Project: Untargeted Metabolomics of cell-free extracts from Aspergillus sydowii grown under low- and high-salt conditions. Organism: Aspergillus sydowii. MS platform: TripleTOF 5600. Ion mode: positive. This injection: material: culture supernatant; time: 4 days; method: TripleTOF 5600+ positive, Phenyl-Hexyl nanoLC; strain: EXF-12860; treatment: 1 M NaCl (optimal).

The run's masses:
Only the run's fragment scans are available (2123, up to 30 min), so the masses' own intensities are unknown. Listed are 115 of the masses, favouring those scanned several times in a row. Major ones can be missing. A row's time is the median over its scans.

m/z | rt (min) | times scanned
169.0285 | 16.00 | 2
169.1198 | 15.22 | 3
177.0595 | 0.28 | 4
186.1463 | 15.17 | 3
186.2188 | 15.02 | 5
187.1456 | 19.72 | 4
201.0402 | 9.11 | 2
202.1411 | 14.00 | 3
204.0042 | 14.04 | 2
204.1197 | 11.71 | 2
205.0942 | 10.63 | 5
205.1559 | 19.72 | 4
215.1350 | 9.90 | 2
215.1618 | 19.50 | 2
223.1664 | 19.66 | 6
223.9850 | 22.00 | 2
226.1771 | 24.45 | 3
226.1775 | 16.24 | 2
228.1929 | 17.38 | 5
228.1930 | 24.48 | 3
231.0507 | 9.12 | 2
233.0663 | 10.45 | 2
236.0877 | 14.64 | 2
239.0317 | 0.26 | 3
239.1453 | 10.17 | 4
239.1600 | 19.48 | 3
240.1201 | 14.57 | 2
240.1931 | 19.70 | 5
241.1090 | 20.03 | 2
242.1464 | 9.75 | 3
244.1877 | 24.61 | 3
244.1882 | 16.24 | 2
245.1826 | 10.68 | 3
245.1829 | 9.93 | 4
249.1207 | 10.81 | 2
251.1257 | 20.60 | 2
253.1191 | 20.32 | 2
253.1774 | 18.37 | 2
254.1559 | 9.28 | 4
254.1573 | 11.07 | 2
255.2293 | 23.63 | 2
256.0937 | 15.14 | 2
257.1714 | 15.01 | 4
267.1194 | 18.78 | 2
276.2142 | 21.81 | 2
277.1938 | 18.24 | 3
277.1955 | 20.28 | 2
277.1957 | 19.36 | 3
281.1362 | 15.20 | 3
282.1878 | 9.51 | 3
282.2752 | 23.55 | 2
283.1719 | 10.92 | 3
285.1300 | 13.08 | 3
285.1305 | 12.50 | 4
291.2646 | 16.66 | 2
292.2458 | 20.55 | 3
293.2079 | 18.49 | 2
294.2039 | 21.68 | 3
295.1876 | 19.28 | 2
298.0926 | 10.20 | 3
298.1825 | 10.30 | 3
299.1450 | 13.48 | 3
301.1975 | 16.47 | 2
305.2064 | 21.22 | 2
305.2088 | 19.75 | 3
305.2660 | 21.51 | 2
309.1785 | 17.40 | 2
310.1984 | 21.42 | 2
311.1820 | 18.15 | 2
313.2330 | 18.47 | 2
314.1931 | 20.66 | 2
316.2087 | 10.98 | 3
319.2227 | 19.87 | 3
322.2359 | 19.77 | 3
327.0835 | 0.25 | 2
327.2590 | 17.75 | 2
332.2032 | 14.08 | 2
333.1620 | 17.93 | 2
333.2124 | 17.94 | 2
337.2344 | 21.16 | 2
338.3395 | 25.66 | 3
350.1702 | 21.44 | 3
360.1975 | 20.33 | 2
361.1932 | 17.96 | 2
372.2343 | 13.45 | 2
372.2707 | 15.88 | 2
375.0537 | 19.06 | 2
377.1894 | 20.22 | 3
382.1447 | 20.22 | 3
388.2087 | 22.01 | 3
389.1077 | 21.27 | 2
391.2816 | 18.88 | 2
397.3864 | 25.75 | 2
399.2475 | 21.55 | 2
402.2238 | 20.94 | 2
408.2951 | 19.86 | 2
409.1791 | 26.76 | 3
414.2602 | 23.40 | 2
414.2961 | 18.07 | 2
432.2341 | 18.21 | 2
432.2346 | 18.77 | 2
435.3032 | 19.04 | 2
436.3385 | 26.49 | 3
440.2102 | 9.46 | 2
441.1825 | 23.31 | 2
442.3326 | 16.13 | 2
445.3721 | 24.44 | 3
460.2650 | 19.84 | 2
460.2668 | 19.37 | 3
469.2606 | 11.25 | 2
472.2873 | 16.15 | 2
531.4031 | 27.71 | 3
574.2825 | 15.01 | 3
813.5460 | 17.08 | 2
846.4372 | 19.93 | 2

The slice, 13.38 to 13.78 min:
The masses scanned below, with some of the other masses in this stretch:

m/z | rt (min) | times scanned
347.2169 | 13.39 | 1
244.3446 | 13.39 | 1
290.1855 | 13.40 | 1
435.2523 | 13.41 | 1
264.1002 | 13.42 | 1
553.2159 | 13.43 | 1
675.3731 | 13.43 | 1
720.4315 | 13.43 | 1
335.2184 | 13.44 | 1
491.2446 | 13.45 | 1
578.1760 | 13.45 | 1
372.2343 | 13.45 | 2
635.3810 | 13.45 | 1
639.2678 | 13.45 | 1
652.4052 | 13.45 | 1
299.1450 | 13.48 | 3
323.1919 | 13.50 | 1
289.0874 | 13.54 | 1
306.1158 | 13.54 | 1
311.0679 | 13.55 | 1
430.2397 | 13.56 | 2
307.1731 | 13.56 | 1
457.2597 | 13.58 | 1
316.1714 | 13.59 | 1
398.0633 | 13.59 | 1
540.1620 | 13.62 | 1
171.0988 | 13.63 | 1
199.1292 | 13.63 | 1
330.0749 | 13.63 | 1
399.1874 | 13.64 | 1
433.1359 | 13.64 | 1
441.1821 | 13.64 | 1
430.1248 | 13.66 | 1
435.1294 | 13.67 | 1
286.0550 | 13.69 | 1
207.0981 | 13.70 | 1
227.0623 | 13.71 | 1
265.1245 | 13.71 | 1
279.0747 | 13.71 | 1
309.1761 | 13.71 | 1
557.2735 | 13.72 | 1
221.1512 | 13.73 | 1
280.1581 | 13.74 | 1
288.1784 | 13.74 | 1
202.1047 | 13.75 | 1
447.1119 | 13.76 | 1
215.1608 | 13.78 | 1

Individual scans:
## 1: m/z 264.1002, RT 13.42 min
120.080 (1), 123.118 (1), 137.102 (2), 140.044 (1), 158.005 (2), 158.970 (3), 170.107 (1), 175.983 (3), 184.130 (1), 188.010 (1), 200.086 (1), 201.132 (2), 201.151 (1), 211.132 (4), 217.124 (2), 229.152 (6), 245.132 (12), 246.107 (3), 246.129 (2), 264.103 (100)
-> By mass alone: 123.118 C9H15+.

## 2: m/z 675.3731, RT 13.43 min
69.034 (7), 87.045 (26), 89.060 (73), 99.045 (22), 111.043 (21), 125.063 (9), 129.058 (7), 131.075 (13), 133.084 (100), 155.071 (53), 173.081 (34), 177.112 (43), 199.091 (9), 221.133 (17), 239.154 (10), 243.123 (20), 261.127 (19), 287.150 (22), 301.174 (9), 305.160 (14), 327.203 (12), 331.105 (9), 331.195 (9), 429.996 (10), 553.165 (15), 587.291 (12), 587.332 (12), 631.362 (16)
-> Tentative formulas, best first: C37H55O11+ 0.30. By mass alone: 89.060 C4H9O2+, 87.045 C4H7O2+. Possible markers: 89.060 (polyethylene glycol unit).

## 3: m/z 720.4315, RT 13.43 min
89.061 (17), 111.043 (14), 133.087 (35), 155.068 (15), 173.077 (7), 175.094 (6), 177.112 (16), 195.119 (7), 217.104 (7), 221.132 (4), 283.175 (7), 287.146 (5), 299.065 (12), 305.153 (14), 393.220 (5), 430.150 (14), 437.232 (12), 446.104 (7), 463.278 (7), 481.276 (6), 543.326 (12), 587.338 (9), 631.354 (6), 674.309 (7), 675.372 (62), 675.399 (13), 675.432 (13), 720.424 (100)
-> Losses from the precursor: C2H7N to 675.372. By mass alone: 89.061 C4H9O2+. Possible markers: 89.061 (polyethylene glycol unit).

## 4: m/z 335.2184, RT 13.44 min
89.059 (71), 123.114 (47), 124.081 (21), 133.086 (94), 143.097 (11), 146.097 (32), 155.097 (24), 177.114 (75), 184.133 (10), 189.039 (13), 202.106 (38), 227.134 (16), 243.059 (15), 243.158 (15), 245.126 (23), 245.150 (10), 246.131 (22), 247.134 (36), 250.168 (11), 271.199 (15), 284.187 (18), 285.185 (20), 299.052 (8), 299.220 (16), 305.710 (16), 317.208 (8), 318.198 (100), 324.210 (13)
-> Tentative composition C18H32NaO4+. This ion alone may not settle the call.

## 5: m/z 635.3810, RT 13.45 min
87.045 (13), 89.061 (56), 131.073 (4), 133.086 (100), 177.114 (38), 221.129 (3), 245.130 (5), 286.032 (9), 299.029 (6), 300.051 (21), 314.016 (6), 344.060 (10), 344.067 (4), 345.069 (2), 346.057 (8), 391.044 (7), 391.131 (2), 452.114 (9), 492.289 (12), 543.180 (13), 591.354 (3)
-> [M+H]+ of C28H58O15, probably HO-PEG14-OH, OCCOCCOCCOCCOCCOCCOCCOCCOCCOCCOCCOCCOCCOCCO. Likely class: Organooxygen compounds. A better scan would help confirm this.
Peak formulas, by exact mass:
m/z 87.045 C4H7O2+
m/z 89.061 C4H9O2+ from *CCOCCO
m/z 133.086 C6H13O3+ from *CCOCCOCCO
m/z 177.114 C8H17O4+ from *CCOCCOCCOCCO
Chance of each structure for C28H58O15 [M+H]+:
0.74 HO-PEG14-OH, OCCOCCOCCOCCOCCOCCOCCOCCOCCOCCOCCOCCOCCOCCO
0.26 other

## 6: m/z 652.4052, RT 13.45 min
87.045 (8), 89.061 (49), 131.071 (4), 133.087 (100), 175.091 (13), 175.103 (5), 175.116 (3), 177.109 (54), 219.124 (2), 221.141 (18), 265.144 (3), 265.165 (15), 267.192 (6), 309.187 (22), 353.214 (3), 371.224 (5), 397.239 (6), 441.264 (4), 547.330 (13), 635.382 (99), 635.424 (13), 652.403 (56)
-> Elutes with scan 5, and the two masses fit one molecule, C28H58O15, as [M+H]+ there and [M+NH4]+ here. From this scan alone: Losses from the precursor: NH3 to 635.382. By mass alone: 89.061 C4H9O2+, 87.045 C4H7O2+. Possible markers: 89.061 (polyethylene glycol unit).

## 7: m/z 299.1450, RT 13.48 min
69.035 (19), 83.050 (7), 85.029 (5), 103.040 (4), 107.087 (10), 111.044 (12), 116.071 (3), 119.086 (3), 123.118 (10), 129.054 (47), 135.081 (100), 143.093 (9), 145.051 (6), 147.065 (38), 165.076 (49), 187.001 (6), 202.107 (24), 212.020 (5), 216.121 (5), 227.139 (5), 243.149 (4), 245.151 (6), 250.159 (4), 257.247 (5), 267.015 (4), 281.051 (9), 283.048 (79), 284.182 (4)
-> C15H23O6+; most likely C15H22O6 as [M+H]+. No structure assigned.
Peak formulas, by exact mass:
m/z 83.050 C5H7O+
m/z 85.029 C4H5O2+
m/z 107.087 C8H11+
m/z 111.044 C6H7O2+
m/z 123.118 C9H15+
m/z 129.054 C6H9O3+
m/z 135.081 C9H11O+
m/z 145.051 C6H9O4+
m/z 147.065 C6H11O4+
m/z 165.076 C6H13O5+
Chance of each structure for C15H22O6 [M+H]+:
0.07 Cc1ccc(C2OC(CO)C(O)C(C(O)CO)O2)cc1C
0.03 CCC1(c2ccccc2)OC(C(O)CO)C(C(O)CO)O1
0.90 other

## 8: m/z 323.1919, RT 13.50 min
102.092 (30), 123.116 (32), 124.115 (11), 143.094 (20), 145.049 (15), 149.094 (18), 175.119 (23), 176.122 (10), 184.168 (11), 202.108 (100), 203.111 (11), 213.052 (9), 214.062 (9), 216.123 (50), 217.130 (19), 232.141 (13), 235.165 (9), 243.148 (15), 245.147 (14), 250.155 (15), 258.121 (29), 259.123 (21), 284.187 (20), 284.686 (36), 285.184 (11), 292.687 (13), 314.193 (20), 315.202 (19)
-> Losses from the precursor: C6H6 to 245.147.

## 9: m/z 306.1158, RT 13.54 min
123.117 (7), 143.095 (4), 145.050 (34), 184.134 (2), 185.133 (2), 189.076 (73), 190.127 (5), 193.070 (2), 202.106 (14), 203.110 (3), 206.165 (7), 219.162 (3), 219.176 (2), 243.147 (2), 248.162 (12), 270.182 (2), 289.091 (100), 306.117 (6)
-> C12H20NO8+; most likely C12H16O8 as [M+NH4]+. No structure assigned. Likely class: Carboxylic acids and derivatives.
Peak formulas, by exact mass:
m/z 123.117 C9H15+
m/z 145.050 C6H9O4+
m/z 189.076 C8H13O5+
m/z 202.106 C9H16NO4+
m/z 289.091 C12H17O8+ loss of NH3
m/z 306.117 C12H20NO8+ (precursor)
Chance of each structure for C12H16O8 [M+NH4]+:
0.12 1,4,9,12-tetraoxacyclohexadecane-5,8,13,16-tetrone, O=C1CCC(=O)OCCOC(=O)CCC(=O)OCCO1
0.04 CC1OC(=O)C(C)OC(=O)C(C)OC(=O)C(C)OC1=O (in silico)
0.84 other

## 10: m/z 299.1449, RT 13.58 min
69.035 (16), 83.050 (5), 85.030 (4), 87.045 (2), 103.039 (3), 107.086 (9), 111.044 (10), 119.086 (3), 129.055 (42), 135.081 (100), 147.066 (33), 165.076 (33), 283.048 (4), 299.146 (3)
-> C15H23O6+; most likely C15H22O6 as [M+H]+. No structure assigned.
Peak formulas, by exact mass:
m/z 69.035 C4H5O+
m/z 83.050 C5H7O+
m/z 85.030 C4H5O2+
m/z 107.086 C8H11+
m/z 111.044 C6H7O2+
m/z 129.055 C6H9O3+
m/z 135.081 C9H11O+
m/z 147.066 C6H11O4+
m/z 165.076 C6H13O5+
m/z 299.146 C15H23O6+ (precursor)
Chance of each structure for C15H22O6 [M+H]+:
0.07 Cc1ccc(C2OC(CO)C(O)C(C(O)CO)O2)cc1C
0.03 CCC1(c2ccccc2)OC(C(O)CO)C(C(O)CO)O1
0.90 other

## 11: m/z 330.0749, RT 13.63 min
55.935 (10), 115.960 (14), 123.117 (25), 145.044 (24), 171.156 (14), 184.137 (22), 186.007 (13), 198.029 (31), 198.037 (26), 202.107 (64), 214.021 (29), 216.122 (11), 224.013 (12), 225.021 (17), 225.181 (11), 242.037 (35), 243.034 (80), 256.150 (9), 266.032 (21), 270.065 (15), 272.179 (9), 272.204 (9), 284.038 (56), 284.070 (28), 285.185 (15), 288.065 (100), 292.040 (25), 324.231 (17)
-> Tentative formulas, best first: C12H16N3O6S+ 0.79. Top candidate: [M+H]+ of C12H15N3O6S. Assuming C12H16N3O6S+: fragment formulas: 288.065 C10H14N3O5S+, 284.070 C11H14N3O4S+, 243.034 C10H11O5S+, 225.021 C10H9O4S+, 224.013 C8H6N3O3S+, 202.107 C9H16NO4+, 186.007 C3H8NO6S+, 145.044 C5H9N2OS+, 123.117 C9H15+. Losses from the precursor: C2H2O to 288.065, CH2O2 to 284.070.

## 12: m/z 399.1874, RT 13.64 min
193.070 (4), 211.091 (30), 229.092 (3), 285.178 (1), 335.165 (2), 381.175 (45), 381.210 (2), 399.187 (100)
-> Tentative formulas, best first: C17H27N4O7+ 0.30; C23H25F2N2O2+ 0.21. Losses from the precursor: H2O to 381.175.

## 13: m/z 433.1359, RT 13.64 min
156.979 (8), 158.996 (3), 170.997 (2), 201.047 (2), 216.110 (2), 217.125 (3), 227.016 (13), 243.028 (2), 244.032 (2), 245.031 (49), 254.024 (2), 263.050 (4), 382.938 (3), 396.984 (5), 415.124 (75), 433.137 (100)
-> Tentative formulas, best first: C18H26ClN2O8+ 0.08. Losses from the precursor: H2O to 415.124.

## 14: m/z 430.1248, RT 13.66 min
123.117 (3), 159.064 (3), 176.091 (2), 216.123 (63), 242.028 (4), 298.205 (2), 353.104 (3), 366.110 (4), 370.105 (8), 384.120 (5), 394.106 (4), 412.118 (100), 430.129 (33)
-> Tentative formulas, best first: C20H20N3O8+ 0.46; C19H25ClNO8+ 0.27; C18H25NO9P+ 0.18. Losses from the precursor: H2O to 412.118.

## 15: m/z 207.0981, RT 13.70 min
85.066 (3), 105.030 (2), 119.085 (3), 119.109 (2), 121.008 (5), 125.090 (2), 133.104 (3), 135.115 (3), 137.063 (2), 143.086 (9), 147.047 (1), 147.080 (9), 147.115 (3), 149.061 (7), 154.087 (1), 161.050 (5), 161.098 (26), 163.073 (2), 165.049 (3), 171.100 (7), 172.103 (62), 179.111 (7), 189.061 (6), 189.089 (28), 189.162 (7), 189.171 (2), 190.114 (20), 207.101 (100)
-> Tentative composition C10H16NaO3+. This ion alone may not settle the call.

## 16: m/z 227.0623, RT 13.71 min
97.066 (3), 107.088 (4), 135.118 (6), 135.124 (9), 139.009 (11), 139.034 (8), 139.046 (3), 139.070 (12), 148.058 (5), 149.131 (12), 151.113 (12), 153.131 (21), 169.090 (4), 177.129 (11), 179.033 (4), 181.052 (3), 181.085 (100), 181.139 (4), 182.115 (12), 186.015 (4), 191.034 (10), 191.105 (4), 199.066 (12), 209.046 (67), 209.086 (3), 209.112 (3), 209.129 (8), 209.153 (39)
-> Losses from the precursor: CO to 199.066.

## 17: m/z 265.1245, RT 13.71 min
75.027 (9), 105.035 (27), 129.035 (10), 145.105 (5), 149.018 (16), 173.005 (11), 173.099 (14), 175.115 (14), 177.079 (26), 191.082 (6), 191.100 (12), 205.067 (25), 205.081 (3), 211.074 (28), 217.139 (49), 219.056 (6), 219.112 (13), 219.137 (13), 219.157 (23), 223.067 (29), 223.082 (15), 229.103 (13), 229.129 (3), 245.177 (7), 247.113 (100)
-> Tentative formulas, best first: C10H21N2O4S+ 0.25. Losses from the precursor: H2O to 247.113, 2 H2O to 229.103.

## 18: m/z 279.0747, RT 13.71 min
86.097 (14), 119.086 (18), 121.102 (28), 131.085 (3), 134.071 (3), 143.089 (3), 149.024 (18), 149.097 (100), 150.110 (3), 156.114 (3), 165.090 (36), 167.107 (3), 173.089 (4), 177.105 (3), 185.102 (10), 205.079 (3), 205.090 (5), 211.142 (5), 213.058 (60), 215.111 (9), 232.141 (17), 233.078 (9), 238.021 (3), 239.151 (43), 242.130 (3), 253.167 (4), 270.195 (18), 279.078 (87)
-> By mass alone: 86.097 C5H12N+.

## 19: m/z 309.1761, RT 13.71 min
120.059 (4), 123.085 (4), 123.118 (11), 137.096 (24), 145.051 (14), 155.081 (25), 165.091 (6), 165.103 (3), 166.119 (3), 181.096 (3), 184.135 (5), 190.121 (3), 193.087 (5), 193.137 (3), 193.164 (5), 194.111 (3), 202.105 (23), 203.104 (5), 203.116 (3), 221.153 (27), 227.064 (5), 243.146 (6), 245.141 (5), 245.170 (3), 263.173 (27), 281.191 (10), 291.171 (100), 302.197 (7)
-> Losses from the precursor: CH2O2 to 263.173. By mass alone: 123.118 C9H15+.

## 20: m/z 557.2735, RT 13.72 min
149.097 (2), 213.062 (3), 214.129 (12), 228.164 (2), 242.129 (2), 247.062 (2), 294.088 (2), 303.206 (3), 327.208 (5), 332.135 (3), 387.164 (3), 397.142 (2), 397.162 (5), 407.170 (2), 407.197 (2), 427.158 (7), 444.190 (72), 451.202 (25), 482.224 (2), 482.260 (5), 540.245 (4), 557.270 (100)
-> Tentative composition C24H41N6O7S+. Likely class: Carboxylic acids and derivatives.
Peak formulas, by exact mass:
m/z 213.062 C7H9N4O4+
m/z 214.129 C8H16N5O2+
m/z 444.190 C18H30N5O6S+
m/z 540.245 C24H38N5O7S+ loss of NH3
m/z 557.270 C24H41N6O7S+ (precursor)

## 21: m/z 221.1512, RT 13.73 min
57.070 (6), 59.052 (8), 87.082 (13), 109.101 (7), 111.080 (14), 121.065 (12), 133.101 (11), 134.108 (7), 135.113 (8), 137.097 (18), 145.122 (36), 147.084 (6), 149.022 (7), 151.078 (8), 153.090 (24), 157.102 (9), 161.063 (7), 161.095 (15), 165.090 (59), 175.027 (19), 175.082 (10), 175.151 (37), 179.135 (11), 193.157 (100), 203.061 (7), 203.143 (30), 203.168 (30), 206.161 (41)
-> Losses from the precursor: H2O to 203.143, CO to 193.157, C4H8 to 165.090, C5H8 to 153.090. By mass alone: 57.070 C4H9+.

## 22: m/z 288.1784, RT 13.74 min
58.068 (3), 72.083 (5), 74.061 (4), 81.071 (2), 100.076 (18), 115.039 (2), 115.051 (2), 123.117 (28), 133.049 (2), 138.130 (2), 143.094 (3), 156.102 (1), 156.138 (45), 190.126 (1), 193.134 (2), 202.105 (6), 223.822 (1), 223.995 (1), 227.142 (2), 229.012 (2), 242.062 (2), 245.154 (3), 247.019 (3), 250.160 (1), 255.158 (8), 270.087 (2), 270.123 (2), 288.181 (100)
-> C14H26NO5+; most likely C14H25NO5 as [M+H]+. No structure assigned.
Peak formulas, by exact mass:
m/z 74.061 C3H8NO+
m/z 81.071 C6H9+
m/z 100.076 C5H10NO+
m/z 115.039 C5H7O3+
m/z 123.117 C9H15+
m/z 133.049 C5H9O4+
m/z 156.138 C9H18NO+
m/z 288.181 C14H26NO5+ (precursor)
Chance of each structure for C14H25NO5 [M+H]+:
0.08 COC(=O)CCC(=O)OC1CC(C)(C)N(O)C(C)(C)C1
0.08 CC1(C)CC(OC(=O)CCCC(=O)O)CC(C)(C)N1O (in silico)
0.07 CC(CC(=O)O)C(=O)OC1CC(C)(C)N(O)C(C)(C)C1
0.77 other

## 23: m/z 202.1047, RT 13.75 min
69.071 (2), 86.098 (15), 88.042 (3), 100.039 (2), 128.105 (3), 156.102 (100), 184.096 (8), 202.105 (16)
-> C9H16NO4+; most likely C9H15NO4 as [M+H]+. No structure assigned. Likely class: Carboxylic acids and derivatives.
Peak formulas, by exact mass:
m/z 86.098 C5H12N+
m/z 156.102 C8H14NO2+ loss of CH2O2
m/z 184.096 C9H14NO3+ loss of H2O
m/z 202.105 C9H16NO4+ (precursor)

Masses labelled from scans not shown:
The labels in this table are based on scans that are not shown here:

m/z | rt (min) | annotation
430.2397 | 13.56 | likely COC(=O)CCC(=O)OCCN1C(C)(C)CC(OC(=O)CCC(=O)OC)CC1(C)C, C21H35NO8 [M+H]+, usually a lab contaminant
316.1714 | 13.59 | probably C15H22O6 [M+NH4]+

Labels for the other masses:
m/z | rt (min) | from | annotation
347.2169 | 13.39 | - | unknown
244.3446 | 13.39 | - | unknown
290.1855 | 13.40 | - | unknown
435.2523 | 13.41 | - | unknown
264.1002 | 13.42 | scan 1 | unknown
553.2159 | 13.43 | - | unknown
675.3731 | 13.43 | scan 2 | unknown
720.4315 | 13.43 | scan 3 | unknown
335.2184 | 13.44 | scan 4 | tentatively C18H32NaO4+
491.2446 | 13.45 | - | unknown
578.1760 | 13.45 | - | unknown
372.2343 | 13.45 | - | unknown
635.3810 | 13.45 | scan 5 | likely HO-PEG14-OH, C28H58O15 [M+H]+, usually a lab contaminant
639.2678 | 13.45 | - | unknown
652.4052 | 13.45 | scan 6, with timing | probably [M+NH4]+ of the molecule that gives 635.3810 (likely HO-PEG14-OH), usually a lab contaminant
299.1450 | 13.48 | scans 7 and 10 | probably C15H22O6 [M+H]+
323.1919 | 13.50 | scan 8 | unknown
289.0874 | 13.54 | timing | probably [M+H]+ of the molecule that gives 306.1158 (C12H16O8)
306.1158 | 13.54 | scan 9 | probably C12H16O8 [M+NH4]+
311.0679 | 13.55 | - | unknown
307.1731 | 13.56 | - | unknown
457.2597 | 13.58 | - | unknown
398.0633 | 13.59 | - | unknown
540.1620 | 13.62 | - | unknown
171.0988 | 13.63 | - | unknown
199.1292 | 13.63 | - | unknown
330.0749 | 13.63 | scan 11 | unknown
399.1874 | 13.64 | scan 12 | unknown
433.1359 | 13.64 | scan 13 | unknown
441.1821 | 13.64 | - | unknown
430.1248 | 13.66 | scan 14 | unknown
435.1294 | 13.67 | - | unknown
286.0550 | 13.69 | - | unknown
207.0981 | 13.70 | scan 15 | tentatively C10H16NaO3+
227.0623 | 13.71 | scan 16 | unknown
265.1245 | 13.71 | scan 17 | unknown
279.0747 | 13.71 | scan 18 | unknown
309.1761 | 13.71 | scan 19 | unknown
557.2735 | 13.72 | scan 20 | tentatively C24H41N6O7S+
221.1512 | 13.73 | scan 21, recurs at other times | unknown (perhaps background, or a peak's tail)
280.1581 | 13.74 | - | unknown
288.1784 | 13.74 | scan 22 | probably C14H25NO5 [M+H]+
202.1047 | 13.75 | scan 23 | probably C9H15NO4 [M+H]+
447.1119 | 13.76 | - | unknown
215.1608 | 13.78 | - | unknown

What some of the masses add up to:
- At 13.45 min, 2 masses probably come from one molecule, likely HO-PEG14-OH (C28H58O15), usually a lab contaminant: 635.3810 [M+H]+ and 652.4052 [M+NH4]+.
- At 13.54 min, 2 masses probably come from one molecule, C12H16O8: 306.1158 [M+NH4]+ and 289.0874 [M+H]+.